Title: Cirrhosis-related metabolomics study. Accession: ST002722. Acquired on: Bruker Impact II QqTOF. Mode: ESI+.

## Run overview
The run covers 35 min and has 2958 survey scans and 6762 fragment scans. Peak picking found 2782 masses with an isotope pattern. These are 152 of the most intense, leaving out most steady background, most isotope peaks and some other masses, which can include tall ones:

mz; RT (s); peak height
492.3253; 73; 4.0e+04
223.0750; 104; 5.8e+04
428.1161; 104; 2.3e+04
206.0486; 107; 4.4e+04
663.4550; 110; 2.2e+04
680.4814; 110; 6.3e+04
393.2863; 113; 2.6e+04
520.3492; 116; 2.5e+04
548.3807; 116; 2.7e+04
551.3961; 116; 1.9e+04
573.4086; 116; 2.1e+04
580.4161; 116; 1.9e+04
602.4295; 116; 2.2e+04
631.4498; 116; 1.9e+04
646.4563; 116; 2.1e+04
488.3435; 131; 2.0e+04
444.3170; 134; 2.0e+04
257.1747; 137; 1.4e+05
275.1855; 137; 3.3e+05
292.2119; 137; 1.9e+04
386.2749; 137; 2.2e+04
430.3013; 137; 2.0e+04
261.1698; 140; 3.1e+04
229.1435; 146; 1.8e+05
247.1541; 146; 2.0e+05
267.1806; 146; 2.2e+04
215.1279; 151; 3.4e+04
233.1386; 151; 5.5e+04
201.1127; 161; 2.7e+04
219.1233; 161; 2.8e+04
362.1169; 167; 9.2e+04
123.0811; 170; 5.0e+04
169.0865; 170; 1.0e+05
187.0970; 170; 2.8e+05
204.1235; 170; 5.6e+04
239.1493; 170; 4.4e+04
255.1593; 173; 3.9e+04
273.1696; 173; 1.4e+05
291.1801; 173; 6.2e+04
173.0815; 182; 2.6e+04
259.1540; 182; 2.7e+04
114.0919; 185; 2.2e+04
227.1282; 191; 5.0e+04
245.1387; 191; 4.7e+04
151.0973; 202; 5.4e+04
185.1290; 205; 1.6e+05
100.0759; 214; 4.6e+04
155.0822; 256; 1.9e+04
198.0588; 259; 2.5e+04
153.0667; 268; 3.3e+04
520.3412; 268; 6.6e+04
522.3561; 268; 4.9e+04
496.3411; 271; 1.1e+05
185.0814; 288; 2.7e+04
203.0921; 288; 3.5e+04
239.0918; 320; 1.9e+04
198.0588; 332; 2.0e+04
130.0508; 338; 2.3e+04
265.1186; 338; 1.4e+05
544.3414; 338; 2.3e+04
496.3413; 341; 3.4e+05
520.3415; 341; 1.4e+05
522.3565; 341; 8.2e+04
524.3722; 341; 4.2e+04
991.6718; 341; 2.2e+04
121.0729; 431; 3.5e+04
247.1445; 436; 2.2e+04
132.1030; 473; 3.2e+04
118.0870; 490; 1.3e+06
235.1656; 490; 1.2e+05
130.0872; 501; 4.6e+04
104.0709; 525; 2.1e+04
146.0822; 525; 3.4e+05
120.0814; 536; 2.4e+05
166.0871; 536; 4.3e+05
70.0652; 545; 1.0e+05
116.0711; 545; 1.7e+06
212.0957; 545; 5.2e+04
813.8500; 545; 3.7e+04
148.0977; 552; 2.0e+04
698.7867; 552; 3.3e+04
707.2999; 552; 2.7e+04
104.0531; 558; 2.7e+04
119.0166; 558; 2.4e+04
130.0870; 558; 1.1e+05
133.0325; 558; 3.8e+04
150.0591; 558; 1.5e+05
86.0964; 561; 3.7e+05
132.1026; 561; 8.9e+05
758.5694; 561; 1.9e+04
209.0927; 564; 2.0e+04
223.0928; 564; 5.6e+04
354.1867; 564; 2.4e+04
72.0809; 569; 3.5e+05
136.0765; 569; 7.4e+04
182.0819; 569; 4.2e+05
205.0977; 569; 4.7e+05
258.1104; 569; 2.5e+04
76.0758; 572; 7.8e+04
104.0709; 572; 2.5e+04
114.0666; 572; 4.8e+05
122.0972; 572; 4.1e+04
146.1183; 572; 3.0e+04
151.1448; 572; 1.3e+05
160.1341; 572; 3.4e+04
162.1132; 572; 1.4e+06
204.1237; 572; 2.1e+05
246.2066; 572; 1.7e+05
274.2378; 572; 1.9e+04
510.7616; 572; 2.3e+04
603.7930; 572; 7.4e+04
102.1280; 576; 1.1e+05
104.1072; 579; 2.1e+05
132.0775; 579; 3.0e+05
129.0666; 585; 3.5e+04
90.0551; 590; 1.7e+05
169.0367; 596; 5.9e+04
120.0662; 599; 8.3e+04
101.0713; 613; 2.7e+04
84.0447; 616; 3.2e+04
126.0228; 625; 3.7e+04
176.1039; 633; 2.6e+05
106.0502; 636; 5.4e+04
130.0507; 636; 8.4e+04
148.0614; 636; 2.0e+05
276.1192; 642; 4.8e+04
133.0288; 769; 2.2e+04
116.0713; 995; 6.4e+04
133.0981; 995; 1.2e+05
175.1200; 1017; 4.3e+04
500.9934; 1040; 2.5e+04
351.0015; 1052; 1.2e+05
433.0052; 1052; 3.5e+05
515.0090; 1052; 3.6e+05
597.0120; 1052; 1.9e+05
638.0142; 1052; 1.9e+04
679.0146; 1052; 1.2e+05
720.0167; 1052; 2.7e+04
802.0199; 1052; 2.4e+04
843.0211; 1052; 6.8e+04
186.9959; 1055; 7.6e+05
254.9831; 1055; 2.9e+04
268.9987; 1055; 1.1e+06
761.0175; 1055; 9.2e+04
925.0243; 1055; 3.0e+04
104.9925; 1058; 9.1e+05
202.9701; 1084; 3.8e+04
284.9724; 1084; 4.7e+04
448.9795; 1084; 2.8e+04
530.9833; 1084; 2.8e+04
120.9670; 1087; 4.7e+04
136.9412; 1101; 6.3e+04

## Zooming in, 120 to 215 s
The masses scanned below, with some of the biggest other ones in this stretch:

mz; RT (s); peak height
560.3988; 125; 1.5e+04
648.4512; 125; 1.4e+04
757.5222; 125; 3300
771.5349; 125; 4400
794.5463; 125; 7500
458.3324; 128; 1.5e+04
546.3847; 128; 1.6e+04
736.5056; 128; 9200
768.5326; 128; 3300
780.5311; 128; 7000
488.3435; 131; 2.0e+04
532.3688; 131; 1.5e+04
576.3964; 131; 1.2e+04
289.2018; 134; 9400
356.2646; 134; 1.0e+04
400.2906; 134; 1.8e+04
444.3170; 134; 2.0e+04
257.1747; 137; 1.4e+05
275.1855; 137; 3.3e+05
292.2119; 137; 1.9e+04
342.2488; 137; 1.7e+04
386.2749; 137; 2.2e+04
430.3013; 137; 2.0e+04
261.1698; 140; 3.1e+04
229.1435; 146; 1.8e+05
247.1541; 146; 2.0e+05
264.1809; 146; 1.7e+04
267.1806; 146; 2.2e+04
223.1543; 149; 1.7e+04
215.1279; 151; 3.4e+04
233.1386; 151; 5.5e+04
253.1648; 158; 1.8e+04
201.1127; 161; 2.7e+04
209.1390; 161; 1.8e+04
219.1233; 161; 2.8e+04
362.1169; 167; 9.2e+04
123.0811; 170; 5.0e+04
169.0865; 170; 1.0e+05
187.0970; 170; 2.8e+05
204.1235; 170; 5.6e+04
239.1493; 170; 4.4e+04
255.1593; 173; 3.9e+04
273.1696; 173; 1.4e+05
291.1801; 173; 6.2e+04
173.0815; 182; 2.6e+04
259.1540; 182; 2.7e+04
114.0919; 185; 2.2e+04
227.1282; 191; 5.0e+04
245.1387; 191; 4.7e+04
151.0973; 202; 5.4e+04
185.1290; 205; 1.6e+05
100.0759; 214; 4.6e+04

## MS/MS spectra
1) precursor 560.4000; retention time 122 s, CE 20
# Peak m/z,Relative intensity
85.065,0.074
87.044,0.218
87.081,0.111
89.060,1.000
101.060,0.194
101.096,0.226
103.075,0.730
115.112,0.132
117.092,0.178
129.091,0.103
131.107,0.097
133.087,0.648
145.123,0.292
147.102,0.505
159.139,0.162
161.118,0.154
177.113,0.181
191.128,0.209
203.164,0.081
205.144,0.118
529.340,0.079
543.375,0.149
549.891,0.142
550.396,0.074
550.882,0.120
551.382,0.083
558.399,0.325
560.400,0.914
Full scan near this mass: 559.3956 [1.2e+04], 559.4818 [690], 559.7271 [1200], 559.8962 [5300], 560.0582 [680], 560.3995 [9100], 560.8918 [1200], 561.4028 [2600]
Likely formula C26H54O11 ([M+NH4]+, ion C26H58NO11+). Estimated probability 0.92. Class: Organooxygen compounds. This scan alone may not settle the call.
Assigned peaks: m/z 85.065 C5H9O+; m/z 87.044 C4H7O2+; m/z 87.081 C5H11O+; m/z 89.060 C4H9O2+; m/z 101.060 C5H9O2+; m/z 101.096 C6H13O+; m/z 103.075 C5H11O2+; m/z 115.112 C7H15O+; m/z 117.092 C6H13O2+; m/z 129.091 C7H13O2+; m/z 131.107 C7H15O2+; m/z 133.087 C6H13O3+; m/z 145.123 C8H17O2+; m/z 147.102 C7H15O3+; m/z 159.139 C9H19O2+; m/z 161.118 C8H17O3+; m/z 177.113 C8H17O4+; m/z 191.128 C9H19O4+; m/z 203.164 C11H23O3+; m/z 205.144 C10H21O4+; m/z 543.375 C26H55O11+ loss of NH3; m/z 560.400 C26H58NO11+ precursor

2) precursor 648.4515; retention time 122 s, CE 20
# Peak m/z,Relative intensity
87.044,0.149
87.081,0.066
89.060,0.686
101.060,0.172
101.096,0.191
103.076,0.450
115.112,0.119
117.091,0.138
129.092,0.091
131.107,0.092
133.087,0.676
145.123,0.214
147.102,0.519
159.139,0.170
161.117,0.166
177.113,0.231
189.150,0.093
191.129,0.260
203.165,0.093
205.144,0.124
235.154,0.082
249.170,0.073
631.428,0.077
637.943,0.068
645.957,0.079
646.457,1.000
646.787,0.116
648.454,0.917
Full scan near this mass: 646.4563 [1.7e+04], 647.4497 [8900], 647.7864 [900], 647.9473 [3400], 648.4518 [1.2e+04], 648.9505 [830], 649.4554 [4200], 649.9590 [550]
Fragments with one fitting formula: 89.060 C4H9O2+, 87.044 C4H7O2+.

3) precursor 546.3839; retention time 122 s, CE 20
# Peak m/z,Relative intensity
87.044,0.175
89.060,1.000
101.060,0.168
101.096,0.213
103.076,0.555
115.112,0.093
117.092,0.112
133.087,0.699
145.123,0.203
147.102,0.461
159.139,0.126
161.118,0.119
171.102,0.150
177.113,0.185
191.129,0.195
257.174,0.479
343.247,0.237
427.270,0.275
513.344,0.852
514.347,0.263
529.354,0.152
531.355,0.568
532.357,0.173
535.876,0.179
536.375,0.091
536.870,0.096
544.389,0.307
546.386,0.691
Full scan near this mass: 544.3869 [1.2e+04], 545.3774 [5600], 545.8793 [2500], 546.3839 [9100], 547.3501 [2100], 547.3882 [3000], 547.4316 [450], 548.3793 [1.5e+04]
Likely formula C25H52O11 ([M+NH4]+, ion C25H56NO11+). Estimated probability 0.86. Class: Organooxygen compounds. This scan alone may not settle the call.
Assigned peaks: m/z 87.044 C4H7O2+; m/z 89.060 C4H9O2+; m/z 101.060 C5H9O2+; m/z 101.096 C6H13O+; m/z 103.076 C5H11O2+; m/z 115.112 C7H15O+; m/z 117.092 C6H13O2+; m/z 133.087 C6H13O3+; m/z 145.123 C8H17O2+; m/z 147.102 C7H15O3+; m/z 159.139 C9H19O2+; m/z 161.118 C8H17O3+; m/z 171.102 C9H15O3+; m/z 177.113 C8H17O4+; m/z 191.129 C9H19O4+; m/z 257.174 C14H25O4+; m/z 546.386 C25H56NO11+ precursor

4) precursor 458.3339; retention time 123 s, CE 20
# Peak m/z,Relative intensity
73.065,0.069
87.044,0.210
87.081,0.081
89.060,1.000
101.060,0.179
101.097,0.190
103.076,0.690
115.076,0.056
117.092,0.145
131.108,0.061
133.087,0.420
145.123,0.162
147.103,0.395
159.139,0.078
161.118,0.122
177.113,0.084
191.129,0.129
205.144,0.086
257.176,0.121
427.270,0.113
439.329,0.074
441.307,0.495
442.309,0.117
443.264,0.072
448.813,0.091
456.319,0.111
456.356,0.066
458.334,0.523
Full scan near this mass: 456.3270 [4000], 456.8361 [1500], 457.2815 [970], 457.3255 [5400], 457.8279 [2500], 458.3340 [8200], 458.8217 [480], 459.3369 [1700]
Tentative composition C21H48NO9+. Estimated probability 0.69.
Ranked candidates for C21H44O9 [M+NH4]+: CCCCOCCOCCOCCOCCOCCOCCOCCOCCOC, p=0.18; not listed, p=0.82
Assigned peaks: m/z 73.065 C4H9O+; m/z 87.044 C4H7O2+; m/z 87.081 C5H11O+; m/z 89.060 C4H9O2+; m/z 101.060 C5H9O2+; m/z 101.097 C6H13O+; m/z 103.076 C5H11O2+; m/z 115.076 C6H11O2+; m/z 117.092 C6H13O2+; m/z 131.108 C7H15O2+; m/z 133.087 C6H13O3+; m/z 145.123 C8H17O2+; m/z 147.103 C7H15O3+; m/z 159.139 C9H19O2+; m/z 161.118 C8H17O3+; m/z 177.113 C8H17O4+; m/z 191.129 C9H19O4+; m/z 205.144 C10H21O4+; m/z 441.307 C21H45O9+ loss of NH3; m/z 458.334 C21H48NO9+ precursor

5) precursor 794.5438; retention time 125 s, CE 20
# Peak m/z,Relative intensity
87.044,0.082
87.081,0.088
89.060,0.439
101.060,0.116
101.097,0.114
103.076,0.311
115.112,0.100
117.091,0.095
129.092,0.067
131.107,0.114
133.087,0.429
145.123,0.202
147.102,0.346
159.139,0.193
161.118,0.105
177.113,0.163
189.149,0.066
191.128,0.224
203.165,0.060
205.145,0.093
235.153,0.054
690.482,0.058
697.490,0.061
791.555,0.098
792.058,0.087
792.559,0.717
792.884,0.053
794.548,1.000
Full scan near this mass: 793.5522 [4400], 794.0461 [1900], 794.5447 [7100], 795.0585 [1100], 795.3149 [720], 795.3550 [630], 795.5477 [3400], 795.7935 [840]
Fragments with one fitting formula: 89.060 C4H9O2+, 87.044 C4H7O2+.

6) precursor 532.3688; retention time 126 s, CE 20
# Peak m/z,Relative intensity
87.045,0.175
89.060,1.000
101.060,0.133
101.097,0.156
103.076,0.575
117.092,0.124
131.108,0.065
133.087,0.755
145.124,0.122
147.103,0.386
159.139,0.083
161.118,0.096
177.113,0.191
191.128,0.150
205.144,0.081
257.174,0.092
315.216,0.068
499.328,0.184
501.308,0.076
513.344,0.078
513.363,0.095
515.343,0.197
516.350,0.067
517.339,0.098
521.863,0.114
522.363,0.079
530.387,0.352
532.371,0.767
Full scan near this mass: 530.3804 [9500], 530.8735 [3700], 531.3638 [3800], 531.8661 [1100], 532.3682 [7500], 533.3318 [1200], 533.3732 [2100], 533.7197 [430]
Likely formula C24H50O11 ([M+NH4]+, ion C24H54NO11+). Estimated probability 0.90. Class: Organooxygen compounds. This scan alone may not settle the call.
Ranked candidates for C24H50O11 [M+NH4]+: COCCOCCOCCOCCOCCOCCOCCOCCOCCOCCOC(C)C, p=0.10; not listed, p=0.90
Assigned peaks: m/z 87.045 C4H7O2+; m/z 89.060 C4H9O2+; m/z 101.060 C5H9O2+; m/z 101.097 C6H13O+; m/z 103.076 C5H11O2+; m/z 117.092 C6H13O2+; m/z 131.108 C7H15O2+; m/z 133.087 C6H13O3+; m/z 145.124 C8H17O2+; m/z 147.103 C7H15O3+; m/z 159.139 C9H19O2+; m/z 161.118 C8H17O3+; m/z 177.113 C8H17O4+; m/z 191.128 C9H19O4+; m/z 205.144 C10H21O4+; m/z 257.174 C14H25O4+; m/z 515.343 C24H51O11+ loss of NH3; m/z 532.371 C24H54NO11+ precursor

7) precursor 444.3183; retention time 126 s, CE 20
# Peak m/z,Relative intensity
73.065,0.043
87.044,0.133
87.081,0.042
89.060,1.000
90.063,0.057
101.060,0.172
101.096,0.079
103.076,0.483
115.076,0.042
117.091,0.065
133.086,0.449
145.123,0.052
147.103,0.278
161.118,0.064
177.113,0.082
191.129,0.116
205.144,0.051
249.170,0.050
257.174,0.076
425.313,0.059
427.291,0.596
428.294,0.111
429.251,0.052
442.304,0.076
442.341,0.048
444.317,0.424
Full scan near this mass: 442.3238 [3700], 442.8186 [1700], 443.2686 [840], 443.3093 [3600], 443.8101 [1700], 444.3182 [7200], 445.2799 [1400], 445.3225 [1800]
Likely formula C20H42O9 ([M+NH4]+, ion C20H46NO9+). Estimated probability 0.90. Class: Organooxygen compounds.
Assigned peaks: m/z 73.065 C4H9O+; m/z 87.044 C4H7O2+; m/z 87.081 C5H11O+; m/z 89.060 C4H9O2+; m/z 101.060 C5H9O2+; m/z 101.096 C6H13O+; m/z 103.076 C5H11O2+; m/z 115.076 C6H11O2+; m/z 117.091 C6H13O2+; m/z 133.086 C6H13O3+; m/z 145.123 C8H17O2+; m/z 147.103 C7H15O3+; m/z 161.118 C8H17O3+; m/z 177.113 C8H17O4+; m/z 191.129 C9H19O4+; m/z 205.144 C10H21O4+; m/z 427.291 C20H43O9+ loss of NH3; m/z 444.317 C20H46NO9+ precursor

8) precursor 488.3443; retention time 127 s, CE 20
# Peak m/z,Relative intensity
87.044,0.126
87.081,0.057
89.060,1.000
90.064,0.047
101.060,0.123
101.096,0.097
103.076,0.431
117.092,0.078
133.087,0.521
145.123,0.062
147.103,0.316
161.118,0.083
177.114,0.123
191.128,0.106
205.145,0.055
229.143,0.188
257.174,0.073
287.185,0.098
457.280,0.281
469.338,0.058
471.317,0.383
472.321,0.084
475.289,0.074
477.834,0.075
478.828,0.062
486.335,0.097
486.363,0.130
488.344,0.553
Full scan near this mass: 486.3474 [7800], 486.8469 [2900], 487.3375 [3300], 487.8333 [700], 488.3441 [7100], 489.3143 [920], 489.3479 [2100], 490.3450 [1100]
Likely formula C22H46O10 ([M+NH4]+, ion C22H50NO10+). Estimated probability 0.88. Class: Organooxygen compounds.
Assigned peaks: m/z 87.044 C4H7O2+; m/z 87.081 C5H11O+; m/z 89.060 C4H9O2+; m/z 101.060 C5H9O2+; m/z 101.096 C6H13O+; m/z 103.076 C5H11O2+; m/z 117.092 C6H13O2+; m/z 133.087 C6H13O3+; m/z 145.123 C8H17O2+; m/z 147.103 C7H15O3+; m/z 161.118 C8H17O3+; m/z 177.114 C8H17O4+; m/z 191.128 C9H19O4+; m/z 205.145 C10H21O4+; m/z 229.143 C12H21O4+; m/z 257.174 C14H25O4+; m/z 471.317 C22H47O10+ loss of NH3; m/z 488.344 C22H50NO10+ precursor

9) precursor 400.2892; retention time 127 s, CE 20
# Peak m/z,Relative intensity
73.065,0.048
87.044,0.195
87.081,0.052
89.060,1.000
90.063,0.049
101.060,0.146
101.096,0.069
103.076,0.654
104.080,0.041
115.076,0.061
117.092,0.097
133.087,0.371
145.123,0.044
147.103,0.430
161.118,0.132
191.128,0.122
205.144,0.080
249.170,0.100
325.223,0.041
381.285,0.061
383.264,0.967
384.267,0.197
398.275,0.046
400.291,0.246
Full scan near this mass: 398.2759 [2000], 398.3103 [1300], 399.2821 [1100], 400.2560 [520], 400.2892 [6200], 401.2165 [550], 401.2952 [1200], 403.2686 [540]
Likely formula C18H38O8 ([M+NH4]+, ion C18H42NO8+). Estimated probability 0.79. Class: Organooxygen compounds. This scan alone may not settle the call.
Assigned peaks: m/z 73.065 C4H9O+; m/z 87.044 C4H7O2+; m/z 87.081 C5H11O+; m/z 89.060 C4H9O2+; m/z 101.060 C5H9O2+; m/z 101.096 C6H13O+; m/z 103.076 C5H11O2+; m/z 115.076 C6H11O2+; m/z 117.092 C6H13O2+; m/z 133.087 C6H13O3+; m/z 145.123 C8H17O2+; m/z 147.103 C7H15O3+; m/z 161.118 C8H17O3+; m/z 191.128 C9H19O4+; m/z 205.144 C10H21O4+; m/z 325.223 C15H33O7+ loss of C3H9NO; m/z 383.264 C18H39O8+ loss of NH3; m/z 400.291 C18H42NO8+ precursor

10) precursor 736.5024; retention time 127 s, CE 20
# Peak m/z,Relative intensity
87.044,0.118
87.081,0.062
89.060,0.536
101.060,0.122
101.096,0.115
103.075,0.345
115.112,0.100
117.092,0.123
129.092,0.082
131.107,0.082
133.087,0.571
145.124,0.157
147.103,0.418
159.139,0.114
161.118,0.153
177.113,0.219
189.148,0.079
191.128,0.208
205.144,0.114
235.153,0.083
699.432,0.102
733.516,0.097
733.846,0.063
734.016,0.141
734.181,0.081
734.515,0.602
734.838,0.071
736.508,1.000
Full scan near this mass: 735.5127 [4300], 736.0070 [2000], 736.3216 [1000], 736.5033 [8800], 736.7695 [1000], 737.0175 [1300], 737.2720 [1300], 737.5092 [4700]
Fragments with one fitting formula: 89.060 C4H9O2+, 87.044 C4H7O2+. The spectrum may be mixed.

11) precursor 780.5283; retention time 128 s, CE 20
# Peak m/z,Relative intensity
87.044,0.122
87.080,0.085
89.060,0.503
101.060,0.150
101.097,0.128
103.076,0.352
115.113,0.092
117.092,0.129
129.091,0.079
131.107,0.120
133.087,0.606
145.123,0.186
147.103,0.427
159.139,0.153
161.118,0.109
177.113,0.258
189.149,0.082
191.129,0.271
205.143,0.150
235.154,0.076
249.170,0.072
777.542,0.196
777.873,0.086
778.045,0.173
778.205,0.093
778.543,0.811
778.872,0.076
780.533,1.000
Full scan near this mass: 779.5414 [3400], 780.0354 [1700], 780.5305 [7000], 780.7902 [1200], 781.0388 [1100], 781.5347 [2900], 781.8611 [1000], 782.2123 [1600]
Fragments with one fitting formula: 89.060 C4H9O2+, 87.044 C4H7O2+. The spectrum may be mixed.

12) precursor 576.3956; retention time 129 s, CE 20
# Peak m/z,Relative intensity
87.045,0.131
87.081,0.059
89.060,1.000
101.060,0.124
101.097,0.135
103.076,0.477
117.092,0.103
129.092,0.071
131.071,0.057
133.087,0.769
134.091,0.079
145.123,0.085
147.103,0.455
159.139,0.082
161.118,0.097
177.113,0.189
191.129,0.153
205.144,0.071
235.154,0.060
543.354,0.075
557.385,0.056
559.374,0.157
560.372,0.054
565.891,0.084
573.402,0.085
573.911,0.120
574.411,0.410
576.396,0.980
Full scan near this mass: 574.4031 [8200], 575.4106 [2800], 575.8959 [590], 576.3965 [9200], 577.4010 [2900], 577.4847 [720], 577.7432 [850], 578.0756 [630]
Likely formula C26H54O12 ([M+NH4]+, ion C26H58NO12+). This scan alone may not settle the call. Estimated probability 0.87.
Assigned peaks: m/z 87.045 C4H7O2+; m/z 87.081 C5H11O+; m/z 89.060 C4H9O2+; m/z 101.060 C5H9O2+; m/z 101.097 C6H13O+; m/z 103.076 C5H11O2+; m/z 117.092 C6H13O2+; m/z 129.092 C7H13O2+; m/z 131.071 C6H11O3+; m/z 133.087 C6H13O3+; m/z 145.123 C8H17O2+; m/z 147.103 C7H15O3+; m/z 159.139 C9H19O2+; m/z 161.118 C8H17O3+; m/z 177.113 C8H17O4+; m/z 191.129 C9H19O4+; m/z 205.144 C10H21O4+; m/z 235.154 C11H23O5+; m/z 559.374 C26H55O12+ loss of NH3; m/z 560.372 C25H54NO12+ loss of CH4; m/z 576.396 C26H58NO12+ precursor

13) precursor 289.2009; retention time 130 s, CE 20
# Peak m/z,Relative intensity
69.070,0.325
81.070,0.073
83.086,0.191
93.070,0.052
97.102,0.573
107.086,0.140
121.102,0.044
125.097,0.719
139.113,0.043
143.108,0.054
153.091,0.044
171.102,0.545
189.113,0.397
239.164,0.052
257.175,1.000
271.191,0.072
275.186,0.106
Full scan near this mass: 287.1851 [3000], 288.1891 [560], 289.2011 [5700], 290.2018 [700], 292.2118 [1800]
Likely formula C15H28O5 ([M+H]+, ion C15H29O5+). Estimated probability 0.88.
Ranked candidates for C15H28O5 [M+H]+: neopentyl glycol sebacate, CC(C)(CO)COC(=O)CCCCCCCCC(=O)O, p=0.08; 9-(6-hydroxyhexoxy)-9-oxononanoic acid, O=C(O)CCCCCCCC(=O)OCCCCCCO, p=0.08; not listed, p=0.84
Assigned peaks: m/z 69.070 C5H9+; m/z 81.070 C6H9+; m/z 83.086 C6H11+; m/z 93.070 C7H9+; m/z 97.102 C7H13+ loss of C8H16O5; m/z 107.086 C8H11+; m/z 121.102 C9H13+; m/z 125.097 C8H13O+ loss of C7H16O4; m/z 139.113 C9H15O+ loss of C6H14O4; m/z 143.108 C8H15O2+ loss of C7H14O3; m/z 153.091 C9H13O2+; m/z 171.102 C9H15O3+ loss of C6H14O2; m/z 189.113 C9H17O4+ loss of C6H12O; m/z 239.164 C14H23O3+; m/z 257.175 C14H25O4+ loss of CH4O; m/z 271.191 C15H27O4+ loss of H2O; m/z 275.186 C14H27O5+ loss of CH2

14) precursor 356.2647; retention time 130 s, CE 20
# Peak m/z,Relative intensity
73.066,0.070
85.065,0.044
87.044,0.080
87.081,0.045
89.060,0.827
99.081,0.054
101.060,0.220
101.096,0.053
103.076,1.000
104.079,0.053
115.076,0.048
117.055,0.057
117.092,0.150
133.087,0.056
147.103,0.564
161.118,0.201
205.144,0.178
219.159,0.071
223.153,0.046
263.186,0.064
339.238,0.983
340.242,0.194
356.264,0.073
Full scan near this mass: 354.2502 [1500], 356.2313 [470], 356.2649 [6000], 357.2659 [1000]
Likely formula C16H34O7 ([M+NH4]+, ion C16H38NO7+). This scan alone may not settle the call. Estimated probability 0.91.
Ranked candidates for C16H34O7 [M+NH4]+: OCCCOCCCOCCCOCCCOCCOCCO (in silico), p=0.07; CC(O)COC(C)COC(C)COC(C)COCCOCCO, p=0.04; not listed, p=0.89
Assigned peaks: m/z 73.066 C4H9O+; m/z 85.065 C5H9O+; m/z 87.044 C4H7O2+; m/z 87.081 C5H11O+; m/z 89.060 C4H9O2+; m/z 99.081 C6H11O+; m/z 101.060 C5H9O2+; m/z 101.096 C6H13O+; m/z 103.076 C5H11O2+; m/z 115.076 C6H11O2+; m/z 117.055 C5H9O3+; m/z 117.092 C6H13O2+; m/z 133.087 C6H13O3+; m/z 147.103 C7H15O3+; m/z 161.118 C8H17O3+; m/z 223.153 C10H23O5+ loss of C6H15NO2; m/z 263.186 C13H27O5+; m/z 339.238 C16H35O7+ loss of NH3; m/z 356.264 C16H38NO7+ precursor

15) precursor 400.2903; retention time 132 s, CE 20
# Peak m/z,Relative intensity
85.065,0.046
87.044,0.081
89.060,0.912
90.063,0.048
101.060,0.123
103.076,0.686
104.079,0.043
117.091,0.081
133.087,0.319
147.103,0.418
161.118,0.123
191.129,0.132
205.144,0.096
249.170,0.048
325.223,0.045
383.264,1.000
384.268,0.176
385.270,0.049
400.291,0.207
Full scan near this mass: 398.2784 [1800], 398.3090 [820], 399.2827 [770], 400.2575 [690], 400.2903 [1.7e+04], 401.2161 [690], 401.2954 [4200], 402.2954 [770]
Likely formula C18H38O8 ([M+NH4]+, ion C18H42NO8+). Estimated probability 0.84. Class: Organooxygen compounds.
Assigned peaks: m/z 85.065 C5H9O+; m/z 87.044 C4H7O2+; m/z 89.060 C4H9O2+; m/z 101.060 C5H9O2+; m/z 103.076 C5H11O2+; m/z 117.091 C6H13O2+; m/z 133.087 C6H13O3+; m/z 147.103 C7H15O3+; m/z 161.118 C8H17O3+; m/z 191.129 C9H19O4+; m/z 205.144 C10H21O4+; m/z 325.223 C15H33O7+ loss of C3H9NO; m/z 383.264 C18H39O8+ loss of NH3; m/z 400.291 C18H42NO8+ precursor

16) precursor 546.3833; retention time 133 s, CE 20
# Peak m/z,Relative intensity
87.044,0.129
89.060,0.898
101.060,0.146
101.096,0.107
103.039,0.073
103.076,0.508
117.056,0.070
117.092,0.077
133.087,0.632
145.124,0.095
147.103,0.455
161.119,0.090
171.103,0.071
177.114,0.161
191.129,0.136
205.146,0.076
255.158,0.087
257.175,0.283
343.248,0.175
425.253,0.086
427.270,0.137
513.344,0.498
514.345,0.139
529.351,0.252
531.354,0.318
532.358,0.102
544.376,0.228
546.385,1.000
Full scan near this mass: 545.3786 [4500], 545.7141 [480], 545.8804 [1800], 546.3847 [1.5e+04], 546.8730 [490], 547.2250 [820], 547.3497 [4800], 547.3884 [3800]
Likely formula C25H52O11 ([M+NH4]+, ion C25H56NO11+). This scan alone may not settle the call. Estimated probability 0.90.
Assigned peaks: m/z 87.044 C4H7O2+; m/z 89.060 C4H9O2+; m/z 101.060 C5H9O2+; m/z 101.096 C6H13O+; m/z 103.039 C4H7O3+; m/z 103.076 C5H11O2+; m/z 117.056 C5H9O3+; m/z 117.092 C6H13O2+; m/z 133.087 C6H13O3+; m/z 145.124 C8H17O2+; m/z 147.103 C7H15O3+; m/z 161.119 C8H17O3+; m/z 171.103 C9H15O3+; m/z 177.114 C8H17O4+; m/z 191.129 C9H19O4+; m/z 205.146 C10H21O4+; m/z 255.158 C14H23O4+; m/z 257.175 C14H25O4+; m/z 546.385 C25H56NO11+ precursor

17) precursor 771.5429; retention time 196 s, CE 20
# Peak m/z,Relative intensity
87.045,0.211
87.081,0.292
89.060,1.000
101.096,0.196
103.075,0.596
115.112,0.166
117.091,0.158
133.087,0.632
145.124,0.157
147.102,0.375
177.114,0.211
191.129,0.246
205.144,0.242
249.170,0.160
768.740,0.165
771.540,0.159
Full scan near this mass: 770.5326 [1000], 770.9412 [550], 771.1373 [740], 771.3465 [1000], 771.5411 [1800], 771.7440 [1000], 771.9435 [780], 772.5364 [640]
Fragments with one fitting formula: 89.060 C4H9O2+, 87.045 C4H7O2+. The spectrum may be mixed.

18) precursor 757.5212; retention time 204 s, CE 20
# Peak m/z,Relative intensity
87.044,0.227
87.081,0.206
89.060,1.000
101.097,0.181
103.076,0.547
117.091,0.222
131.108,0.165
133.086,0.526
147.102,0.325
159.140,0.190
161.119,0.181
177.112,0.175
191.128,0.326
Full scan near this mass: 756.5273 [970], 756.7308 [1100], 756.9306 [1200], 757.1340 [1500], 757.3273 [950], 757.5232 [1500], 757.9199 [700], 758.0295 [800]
Fragments with one fitting formula: 89.060 C4H9O2+, 87.044 C4H7O2+. Formula candidates: C45H73O9+, score 0.09. The spectrum may be mixed.

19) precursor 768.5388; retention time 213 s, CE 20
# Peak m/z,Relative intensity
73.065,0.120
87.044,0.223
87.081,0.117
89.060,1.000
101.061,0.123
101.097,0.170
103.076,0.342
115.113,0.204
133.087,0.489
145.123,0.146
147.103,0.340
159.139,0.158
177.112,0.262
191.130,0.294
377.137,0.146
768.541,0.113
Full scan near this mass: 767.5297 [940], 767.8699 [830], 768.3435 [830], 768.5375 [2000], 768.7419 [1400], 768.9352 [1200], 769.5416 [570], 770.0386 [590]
Fragments with one fitting formula: 89.060 C4H9O2+, 87.044 C4H7O2+. The spectrum may be mixed.

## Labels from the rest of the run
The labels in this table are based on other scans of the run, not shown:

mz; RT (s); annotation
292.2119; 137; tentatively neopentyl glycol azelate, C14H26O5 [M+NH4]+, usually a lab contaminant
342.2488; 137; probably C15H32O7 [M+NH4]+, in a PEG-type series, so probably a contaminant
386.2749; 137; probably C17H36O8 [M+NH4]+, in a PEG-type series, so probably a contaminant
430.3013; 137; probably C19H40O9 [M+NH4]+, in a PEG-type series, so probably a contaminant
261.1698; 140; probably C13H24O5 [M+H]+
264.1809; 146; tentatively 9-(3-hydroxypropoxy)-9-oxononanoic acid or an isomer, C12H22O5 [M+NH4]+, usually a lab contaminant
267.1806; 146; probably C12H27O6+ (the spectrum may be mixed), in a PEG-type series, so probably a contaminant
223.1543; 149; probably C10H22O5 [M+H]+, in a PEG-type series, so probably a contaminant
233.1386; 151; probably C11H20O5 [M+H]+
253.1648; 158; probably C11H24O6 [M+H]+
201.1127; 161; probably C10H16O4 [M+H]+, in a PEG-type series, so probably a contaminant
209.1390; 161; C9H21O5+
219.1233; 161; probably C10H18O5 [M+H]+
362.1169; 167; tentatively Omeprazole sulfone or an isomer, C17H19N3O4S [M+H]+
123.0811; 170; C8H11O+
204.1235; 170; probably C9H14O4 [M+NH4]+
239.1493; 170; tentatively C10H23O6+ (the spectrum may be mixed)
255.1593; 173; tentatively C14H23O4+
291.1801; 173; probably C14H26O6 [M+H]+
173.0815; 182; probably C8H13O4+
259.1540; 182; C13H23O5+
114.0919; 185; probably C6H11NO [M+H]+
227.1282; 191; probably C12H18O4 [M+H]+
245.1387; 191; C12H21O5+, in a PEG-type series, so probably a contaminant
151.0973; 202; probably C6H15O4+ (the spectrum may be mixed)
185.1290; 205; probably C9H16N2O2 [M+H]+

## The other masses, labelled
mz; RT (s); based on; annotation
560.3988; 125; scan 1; probably C26H54O11 [M+NH4]+
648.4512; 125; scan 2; no label
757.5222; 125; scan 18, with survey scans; probably an isotope peak of 756.5231
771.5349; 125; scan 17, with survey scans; probably an isotope peak of 770.5361
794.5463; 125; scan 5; no label
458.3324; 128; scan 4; tentatively C21H48NO9+, in a PEG-type series, so probably a contaminant
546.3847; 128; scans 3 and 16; probably C25H52O11 [M+NH4]+, in a PEG-type series, so probably a contaminant
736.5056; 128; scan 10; no label
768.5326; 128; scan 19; no label
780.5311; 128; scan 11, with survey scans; probably an isotope peak of 778.5393
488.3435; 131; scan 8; probably C22H46O10 [M+NH4]+, in a PEG-type series, so probably a contaminant
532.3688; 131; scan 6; probably C24H50O11 [M+NH4]+, in a PEG-type series, so probably a contaminant
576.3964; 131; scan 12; probably C26H54O12 [M+NH4]+, in a PEG-type series, so probably a contaminant
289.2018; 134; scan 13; probably C15H28O5 [M+H]+
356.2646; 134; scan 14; probably C16H34O7 [M+NH4]+, in a PEG-type series, so probably a contaminant
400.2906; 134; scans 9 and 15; probably C18H38O8 [M+NH4]+, in a PEG-type series, so probably a contaminant
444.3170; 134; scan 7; probably C20H42O9 [M+NH4]+, in a PEG-type series, so probably a contaminant
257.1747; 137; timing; probably [M+H-H2O]+ of the molecule that gives 292.2119 (tentatively neopentyl glycol azelate), usually a lab contaminant
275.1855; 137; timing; probably [M+H]+ of the molecule that gives 292.2119 (tentatively neopentyl glycol azelate), usually a lab contaminant
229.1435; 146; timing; probably [M+H-H2O]+ of the molecule that gives 264.1809 (tentatively 9-(3-hydroxypropoxy)-9-oxononanoic acid or an isomer), usually a lab contaminant
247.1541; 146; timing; probably [M+H]+ of the molecule that gives 264.1809 (tentatively 9-(3-hydroxypropoxy)-9-oxononanoic acid or an isomer), usually a lab contaminant
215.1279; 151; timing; probably [M+H-H2O]+ of the molecule that gives 233.1386 (C11H20O5)
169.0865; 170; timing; probably [M+H-H2O]+ of the molecule that gives 204.1235 (C9H14O4)
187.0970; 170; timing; probably [M+H]+ of the molecule that gives 204.1235 (C9H14O4)
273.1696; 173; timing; probably [M+H-H2O]+ of the molecule that gives 291.1801 (C14H26O6)
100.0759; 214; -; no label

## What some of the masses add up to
- At 137 s, 3 masses probably come from one molecule, tentatively neopentyl glycol azelate (C14H26O5), usually a lab contaminant: 292.2119 [M+NH4]+, 275.1855 [M+H]+ and 257.1747 [M+H-H2O]+.
- At 146 s, 3 masses probably come from one molecule, tentatively 9-(3-hydroxypropoxy)-9-oxononanoic acid or an isomer (C12H22O5), usually a lab contaminant: 264.1809 [M+NH4]+, 247.1541 [M+H]+ and 229.1435 [M+H-H2O]+.
- At 151 s, 2 masses probably come from one molecule, C11H20O5: 233.1386 [M+H]+ and 215.1279 [M+H-H2O]+.
- At 170 s, 3 masses probably come from one molecule, C9H14O4: 204.1235 [M+NH4]+, 187.0970 [M+H]+ and 169.0865 [M+H-H2O]+.
- At 173 s, 2 masses probably come from one molecule, C14H26O6: 291.1801 [M+H]+ and 273.1696 [M+H-H2O]+.